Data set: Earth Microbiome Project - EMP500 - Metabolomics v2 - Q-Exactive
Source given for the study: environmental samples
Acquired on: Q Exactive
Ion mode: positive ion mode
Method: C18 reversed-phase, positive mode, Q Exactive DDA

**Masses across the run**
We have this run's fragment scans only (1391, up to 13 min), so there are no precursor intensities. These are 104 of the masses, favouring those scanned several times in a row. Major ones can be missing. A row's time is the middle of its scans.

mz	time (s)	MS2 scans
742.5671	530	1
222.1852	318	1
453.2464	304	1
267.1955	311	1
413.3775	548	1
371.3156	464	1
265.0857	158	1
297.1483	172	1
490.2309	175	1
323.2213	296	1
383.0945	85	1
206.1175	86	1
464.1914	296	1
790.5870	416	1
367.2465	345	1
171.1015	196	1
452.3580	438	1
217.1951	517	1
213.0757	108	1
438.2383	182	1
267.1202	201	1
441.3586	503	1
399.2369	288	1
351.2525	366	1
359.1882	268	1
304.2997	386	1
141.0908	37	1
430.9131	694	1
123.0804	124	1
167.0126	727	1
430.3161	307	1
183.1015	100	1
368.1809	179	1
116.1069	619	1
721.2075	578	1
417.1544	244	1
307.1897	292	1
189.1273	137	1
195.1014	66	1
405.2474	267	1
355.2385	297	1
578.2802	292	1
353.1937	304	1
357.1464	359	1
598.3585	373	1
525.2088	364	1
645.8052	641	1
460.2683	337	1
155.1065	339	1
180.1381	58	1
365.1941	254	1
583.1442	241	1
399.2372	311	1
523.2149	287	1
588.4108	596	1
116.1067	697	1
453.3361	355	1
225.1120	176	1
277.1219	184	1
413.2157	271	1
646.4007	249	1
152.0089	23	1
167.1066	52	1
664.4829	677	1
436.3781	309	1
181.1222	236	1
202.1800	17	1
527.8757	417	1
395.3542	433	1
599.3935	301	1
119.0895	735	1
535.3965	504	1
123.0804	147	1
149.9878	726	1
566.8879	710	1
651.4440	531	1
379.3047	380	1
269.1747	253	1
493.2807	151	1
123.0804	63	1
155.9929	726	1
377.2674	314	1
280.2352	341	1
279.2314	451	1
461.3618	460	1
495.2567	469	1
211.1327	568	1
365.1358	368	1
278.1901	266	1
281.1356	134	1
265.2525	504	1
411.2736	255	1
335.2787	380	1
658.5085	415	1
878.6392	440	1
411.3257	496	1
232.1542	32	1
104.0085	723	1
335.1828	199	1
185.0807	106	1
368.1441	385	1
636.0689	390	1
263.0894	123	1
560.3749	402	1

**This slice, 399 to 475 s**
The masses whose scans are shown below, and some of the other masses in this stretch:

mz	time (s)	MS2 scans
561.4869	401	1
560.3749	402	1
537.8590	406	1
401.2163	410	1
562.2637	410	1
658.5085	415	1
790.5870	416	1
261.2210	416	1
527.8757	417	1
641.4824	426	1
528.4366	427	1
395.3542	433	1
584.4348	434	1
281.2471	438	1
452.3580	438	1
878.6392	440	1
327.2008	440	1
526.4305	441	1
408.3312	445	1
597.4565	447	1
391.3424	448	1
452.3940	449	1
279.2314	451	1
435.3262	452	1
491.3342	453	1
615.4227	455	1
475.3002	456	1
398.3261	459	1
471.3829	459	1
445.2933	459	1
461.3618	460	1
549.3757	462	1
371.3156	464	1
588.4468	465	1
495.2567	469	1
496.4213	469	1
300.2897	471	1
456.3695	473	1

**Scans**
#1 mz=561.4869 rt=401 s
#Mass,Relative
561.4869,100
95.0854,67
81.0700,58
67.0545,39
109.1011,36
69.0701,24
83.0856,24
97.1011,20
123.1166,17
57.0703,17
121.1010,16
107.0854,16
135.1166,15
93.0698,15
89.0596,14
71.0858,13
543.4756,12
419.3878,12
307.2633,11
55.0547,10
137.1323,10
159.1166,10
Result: Ion formula C36H65O4+; adduct and structure open. Estimated probability 1.00.
Peak formulas, by exact mass: 55.0547: C4H7+ | 57.0703: C4H9+ | 67.0545: C5H7+ | 69.0701: C5H9+ | 71.0858: C5H11+ | 81.0700: C6H9+ | 83.0856: C6H11+ | 93.0698: C7H9+ | 95.0854: C7H11+ | 97.1011: C7H13+ | 107.0854: C8H11+ | 109.1011: C8H13+ | 121.1010: C9H13+ | 123.1166: C9H15+ | 135.1166: C10H15+ | 137.1323: C10H17+ | 159.1166: C12H15+ | 307.2633: C20H35O2+ | 419.3878: C28H51O2+ (loss of C8H14O2) | 543.4756: C36H63O3+ (loss of H2O) | 561.4869: precursor

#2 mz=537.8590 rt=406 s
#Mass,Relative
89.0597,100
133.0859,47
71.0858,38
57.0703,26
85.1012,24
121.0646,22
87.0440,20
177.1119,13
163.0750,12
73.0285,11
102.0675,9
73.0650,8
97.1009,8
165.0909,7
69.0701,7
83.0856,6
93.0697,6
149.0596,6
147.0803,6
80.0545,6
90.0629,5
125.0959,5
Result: By mass alone: 165.0909 C10H13O2+, 133.0859 C6H13O3+, 121.0646 C8H9O+, 97.1009 C7H13+, 93.0697 C7H9+, 89.0597 C4H9O2+, 87.0440 C4H7O2+, 85.1012 C6H13+, 83.0856 C6H11+, 73.0650 C4H9O+, 73.0285 C3H5O2+, 71.0858 C5H11+, 69.0701 C5H9+, 57.0703 C4H9+. Often a marker: 133.0859 (polyethylene glycol unit), 89.0597 (polyethylene glycol unit); isomers are possible. No formula scored well. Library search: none.

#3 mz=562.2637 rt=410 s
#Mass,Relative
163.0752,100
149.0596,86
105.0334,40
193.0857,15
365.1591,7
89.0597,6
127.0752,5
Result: C29H40NO10+; most likely C29H36O10 as [M+NH4]+. No structure assigned. Estimated probability 0.90.
Peak formulas, by exact mass: 89.0597: C4H9O2+ | 105.0334: C7H5O+ | 127.0752: C7H11O2+ | 149.0596: C9H9O2+ | 163.0752: C10H11O2+ | 193.0857: C11H13O3+ | 365.1591: C19H25O7+ (loss of C10H15NO3)

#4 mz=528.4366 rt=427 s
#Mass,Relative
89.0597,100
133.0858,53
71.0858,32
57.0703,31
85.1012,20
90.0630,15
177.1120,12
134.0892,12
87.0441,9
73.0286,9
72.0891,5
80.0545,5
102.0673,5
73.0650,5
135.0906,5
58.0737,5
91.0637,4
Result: By mass alone: 133.0858 C6H13O3+, 89.0597 C4H9O2+, 87.0441 C4H7O2+, 85.1012 C6H13+, 73.0286 C3H5O2+, 71.0858 C5H11+, 57.0703 C4H9+. Often a marker: 133.0858 (polyethylene glycol unit), 89.0597 (polyethylene glycol unit); isomers are possible. No formula scored well. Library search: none.

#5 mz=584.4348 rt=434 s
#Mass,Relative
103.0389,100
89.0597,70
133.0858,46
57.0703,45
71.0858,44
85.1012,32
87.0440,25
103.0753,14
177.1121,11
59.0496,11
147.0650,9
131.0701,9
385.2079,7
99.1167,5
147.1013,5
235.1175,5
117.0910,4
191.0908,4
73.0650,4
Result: C29H62NO10+; most likely C29H58O10 as [M+NH4]+. No structure assigned. Estimated probability 1.00. Likely class: Carboxylic acids and derivatives.
Peak formulas, by exact mass: 57.0703: C4H9+ | 59.0496: C3H7O+ | 71.0858: C5H11+ | 73.0650: C4H9O+ | 85.1012: C6H13+ | 87.0440: C4H7O2+ | 89.0597: C4H9O2+ | 99.1167: C7H15+ | 103.0389: C4H7O3+ | 103.0753: C5H11O2+ | 117.0910: C6H13O2+ | 131.0701: C6H11O3+ | 133.0858: C6H13O3+ | 147.0650: C6H11O4+ | 147.1013: C7H15O3+ | 177.1121: C8H17O4+ | 191.0908: C8H15O5+ | 235.1175: C10H19O6+
Structure candidates for C29H58O10 [M+NH4]+, most likely first: 50% CCCCCCCCCCCCCOCCOCCOCCOCCOCCOCCOCCOCC(=O)O | 50% other

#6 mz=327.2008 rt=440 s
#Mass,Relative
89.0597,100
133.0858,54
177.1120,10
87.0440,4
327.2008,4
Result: Ion formula C14H31O8+; adduct and structure open. Estimated probability 1.00. Likely class: Organooxygen compounds.
Peak formulas, by exact mass: 87.0440: C4H7O2+ | 89.0597: C4H9O2+ | 133.0858: C6H13O3+ (loss of C8H18O5) | 177.1120: C8H17O4+ (loss of C6H14O4) | 327.2008: precursor

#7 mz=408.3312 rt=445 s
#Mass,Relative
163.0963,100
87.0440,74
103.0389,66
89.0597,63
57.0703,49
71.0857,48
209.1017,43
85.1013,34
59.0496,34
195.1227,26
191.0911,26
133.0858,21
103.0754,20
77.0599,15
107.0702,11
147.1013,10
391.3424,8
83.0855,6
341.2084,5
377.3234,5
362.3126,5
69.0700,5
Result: C21H46NO6+; most likely C21H42O6 as [M+NH4]+. No structure assigned. Estimated probability 0.98.
Peak formulas, by exact mass: 57.0703: C4H9+ | 59.0496: C3H7O+ | 69.0700: C5H9+ | 71.0857: C5H11+ | 77.0599: C3H9O2+ | 83.0855: C6H11+ | 85.1013: C6H13+ | 87.0440: C4H7O2+ | 103.0389: C4H7O3+ | 103.0754: C5H11O2+ | 107.0702: C4H11O3+ | 147.1013: C7H15O3+ | 163.0963: C7H15O4+ | 191.0911: C8H15O5+ | 195.1227: C8H19O5+ | 209.1017: C8H17O6+ (loss of C13H29N)

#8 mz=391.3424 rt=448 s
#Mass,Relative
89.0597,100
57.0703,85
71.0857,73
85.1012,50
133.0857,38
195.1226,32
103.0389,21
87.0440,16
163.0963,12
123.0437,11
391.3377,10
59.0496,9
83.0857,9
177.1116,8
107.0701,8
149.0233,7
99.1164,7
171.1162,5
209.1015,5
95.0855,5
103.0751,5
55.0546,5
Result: C22H47O5+; most likely C22H46O5 as [M+H]+. No structure assigned. Estimated probability 0.95. Likely class: Organooxygen compounds.
Peak formulas, by exact mass: 55.0546: C4H7+ | 57.0703: C4H9+ | 59.0496: C3H7O+ | 71.0857: C5H11+ | 83.0857: C6H11+ | 85.1012: C6H13+ | 87.0440: C4H7O2+ | 95.0855: C7H11+ | 99.1164: C7H15+ | 103.0389: C4H7O3+ | 103.0751: C5H11O2+ | 107.0701: C4H11O3+ | 163.0963: C7H15O4+ | 195.1226: C8H19O5+ (loss of C14H28) | 391.3377: precursor
Structure candidates for C22H46O5 [M+H]+, most likely first: 46% 2-[2-[2-(2-tetradecoxyethoxy)ethoxy]ethoxy]ethanol, CCCCCCCCCCCCCCOCCOCCOCCOCCO | 54% other

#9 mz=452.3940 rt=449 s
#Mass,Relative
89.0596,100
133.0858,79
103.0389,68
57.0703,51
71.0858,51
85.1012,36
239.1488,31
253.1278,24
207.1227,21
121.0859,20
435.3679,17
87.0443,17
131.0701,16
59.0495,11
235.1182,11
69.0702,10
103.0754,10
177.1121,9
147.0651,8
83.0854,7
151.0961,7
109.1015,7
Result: C24H54NO6+; most likely C24H50O6 as [M+NH4]+. No structure assigned. Estimated probability 0.92.
Peak formulas, by exact mass: 57.0703: C4H9+ | 59.0495: C3H7O+ | 69.0702: C5H9+ | 71.0858: C5H11+ | 83.0854: C6H11+ | 85.1012: C6H13+ | 87.0443: C4H7O2+ | 103.0389: C4H7O3+ | 103.0754: C5H11O2+ | 109.1015: C8H13+ | 121.0859: C5H13O3+ | 131.0701: C6H11O3+ | 147.0651: C6H11O4+ | 151.0961: C6H15O4+ | 207.1227: C9H19O5+ | 239.1488: C10H23O6+ | 435.3679: C24H51O6+ (loss of NH3)
Structure candidates for C24H50O6 [M+NH4]+, most likely first: 49% CCCCCCCCCCCCCCOCCOCCOCCOCCOCCO | 51% other

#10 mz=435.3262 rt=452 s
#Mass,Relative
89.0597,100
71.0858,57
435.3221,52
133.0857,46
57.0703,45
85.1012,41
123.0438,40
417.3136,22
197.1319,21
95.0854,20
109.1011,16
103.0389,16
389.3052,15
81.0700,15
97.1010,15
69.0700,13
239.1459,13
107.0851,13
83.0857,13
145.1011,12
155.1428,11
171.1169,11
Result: By mass alone: 171.1169 C13H15+, 155.1428 C10H19O+, 145.1011 C11H13+, 133.0857 C6H13O3+, 123.0438 C7H7O2+, 109.1011 C8H13+, 107.0851 C8H11+, 103.0389 C4H7O3+, 97.1010 C7H13+, 95.0854 C7H11+, 89.0597 C4H9O2+, 85.1012 C6H13+, 83.0857 C6H11+, 81.0700 C6H9+, 71.0858 C5H11+, 69.0700 C5H9+, 57.0703 C4H9+. Often a marker: 133.0857 (polyethylene glycol unit), 89.0597 (polyethylene glycol unit); isomers are possible. No formula scored well. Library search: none.

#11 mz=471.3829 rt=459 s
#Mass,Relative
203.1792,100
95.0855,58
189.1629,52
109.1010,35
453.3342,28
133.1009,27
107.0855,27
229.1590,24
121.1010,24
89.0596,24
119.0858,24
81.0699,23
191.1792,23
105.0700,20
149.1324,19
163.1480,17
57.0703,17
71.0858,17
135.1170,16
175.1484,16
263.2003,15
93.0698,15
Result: C31H51O3+; most likely C31H50O3 as [M+H]+. No structure assigned. Estimated probability 0.89. Likely class: Prenol lipids.
Peak formulas, by exact mass: 57.0703: C4H9+ | 71.0858: C5H11+ | 81.0699: C6H9+ | 93.0698: C7H9+ | 95.0855: C7H11+ | 105.0700: C8H9+ | 107.0855: C8H11+ | 109.1010: C8H13+ | 119.0858: C9H11+ | 121.1010: C9H13+ | 133.1009: C10H13+ | 135.1170: C10H15+ | 149.1324: C11H17+ | 163.1480: C12H19+ | 175.1484: C13H19+ | 189.1629: C14H21+ | 191.1792: C14H23+ | 203.1792: C15H23+ | 229.1590: C16H21O+ | 263.2003: C17H27O2+
Structure candidates for C31H50O3 [M+H]+, most likely first: 9% COC(=O)C12CCC(C)(C)CC1C1=CCC3C4(C)CCC(O)C(C)(C)C4CCC3(C)C1(C)CC2 | 3% CC(=O)C12CCC(CO)C(C)C1C1=CCC3C4(C)CCC(O)C(C)(C)C4CCC3(C)C1(C)CC2 | 3% Methyl ursolate, COC(=O)C12CCC(C)C(C)C1C1=CCC3C4(C)CCC(O)C(C)(C)C4CCC3(C)C1(C)CC2 | 85% other

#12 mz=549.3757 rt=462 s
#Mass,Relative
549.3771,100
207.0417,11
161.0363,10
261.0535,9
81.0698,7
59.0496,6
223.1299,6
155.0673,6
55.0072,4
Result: C30H54NaO7+; most likely C30H54O7 as [M+Na]+. No structure assigned. Another ion of the same compound would help confirm this. Estimated probability 0.92.
Peak formulas, by exact mass: 59.0496: C3H7O+ | 81.0698: C6H9+ | 155.0673: C6H12NaO3+ | 223.1299: C11H20NaO3+ | 549.3771: precursor

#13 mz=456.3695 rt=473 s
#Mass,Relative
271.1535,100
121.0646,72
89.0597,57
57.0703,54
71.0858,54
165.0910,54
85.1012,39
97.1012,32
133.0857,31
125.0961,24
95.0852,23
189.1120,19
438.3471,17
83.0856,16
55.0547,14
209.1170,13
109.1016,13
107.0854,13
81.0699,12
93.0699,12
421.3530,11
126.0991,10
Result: By mass alone: 165.0910 C10H13O2+, 133.0857 C6H13O3+, 125.0961 C8H13O+, 121.0646 C8H9O+, 109.1016 C8H13+, 107.0854 C8H11+, 97.1012 C7H13+, 95.0852 C7H11+, 93.0699 C7H9+, 89.0597 C4H9O2+, 85.1012 C6H13+, 83.0856 C6H11+, 81.0699 C6H9+, 71.0858 C5H11+, 57.0703 C4H9+, 55.0547 C4H7+. Often a marker: 133.0857 (polyethylene glycol unit), 89.0597 (polyethylene glycol unit); isomers are possible. No formula scored well. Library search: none.

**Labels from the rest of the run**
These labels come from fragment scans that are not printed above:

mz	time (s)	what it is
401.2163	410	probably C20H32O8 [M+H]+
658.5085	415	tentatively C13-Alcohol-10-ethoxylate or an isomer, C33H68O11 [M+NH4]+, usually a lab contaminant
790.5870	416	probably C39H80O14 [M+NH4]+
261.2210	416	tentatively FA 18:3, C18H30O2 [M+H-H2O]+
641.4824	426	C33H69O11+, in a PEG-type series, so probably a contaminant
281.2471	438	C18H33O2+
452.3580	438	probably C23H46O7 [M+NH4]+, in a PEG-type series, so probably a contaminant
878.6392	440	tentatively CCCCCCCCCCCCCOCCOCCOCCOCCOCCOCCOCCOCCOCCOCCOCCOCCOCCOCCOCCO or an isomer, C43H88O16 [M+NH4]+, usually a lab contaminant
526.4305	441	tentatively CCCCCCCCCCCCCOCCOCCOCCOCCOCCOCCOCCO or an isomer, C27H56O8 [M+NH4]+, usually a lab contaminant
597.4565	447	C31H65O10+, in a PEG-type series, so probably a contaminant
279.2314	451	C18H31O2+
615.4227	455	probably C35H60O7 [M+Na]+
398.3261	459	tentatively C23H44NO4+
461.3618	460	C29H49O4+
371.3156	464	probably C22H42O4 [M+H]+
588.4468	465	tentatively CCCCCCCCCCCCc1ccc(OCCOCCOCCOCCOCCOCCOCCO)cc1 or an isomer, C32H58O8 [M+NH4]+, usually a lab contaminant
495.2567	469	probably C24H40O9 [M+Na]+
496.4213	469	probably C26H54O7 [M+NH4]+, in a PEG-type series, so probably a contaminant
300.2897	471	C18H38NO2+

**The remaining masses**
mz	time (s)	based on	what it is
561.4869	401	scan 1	C36H65O4+
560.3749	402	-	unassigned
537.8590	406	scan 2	unassigned
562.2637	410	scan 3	probably C29H36O10 [M+NH4]+
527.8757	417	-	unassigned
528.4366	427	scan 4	unassigned
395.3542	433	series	probably an ethoxylated polymer, one of a series 44.026 Da apart in neutral mass
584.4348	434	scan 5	probably C29H58O10 [M+NH4]+, in a PEG-type series, so probably a contaminant
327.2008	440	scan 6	C14H31O8+
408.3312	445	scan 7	probably C21H42O6 [M+NH4]+, in a PEG-type series, so probably a contaminant
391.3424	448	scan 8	probably C22H46O5 [M+H]+
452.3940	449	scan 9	probably C24H50O6 [M+NH4]+, in a PEG-type series, so probably a contaminant
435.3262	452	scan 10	unassigned
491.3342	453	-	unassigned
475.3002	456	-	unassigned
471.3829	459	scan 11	probably C31H50O3 [M+H]+
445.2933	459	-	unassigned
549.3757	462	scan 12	probably C30H54O7 [M+Na]+
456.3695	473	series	probably an ethoxylated polymer, one of a series 44.026 Da apart in neutral mass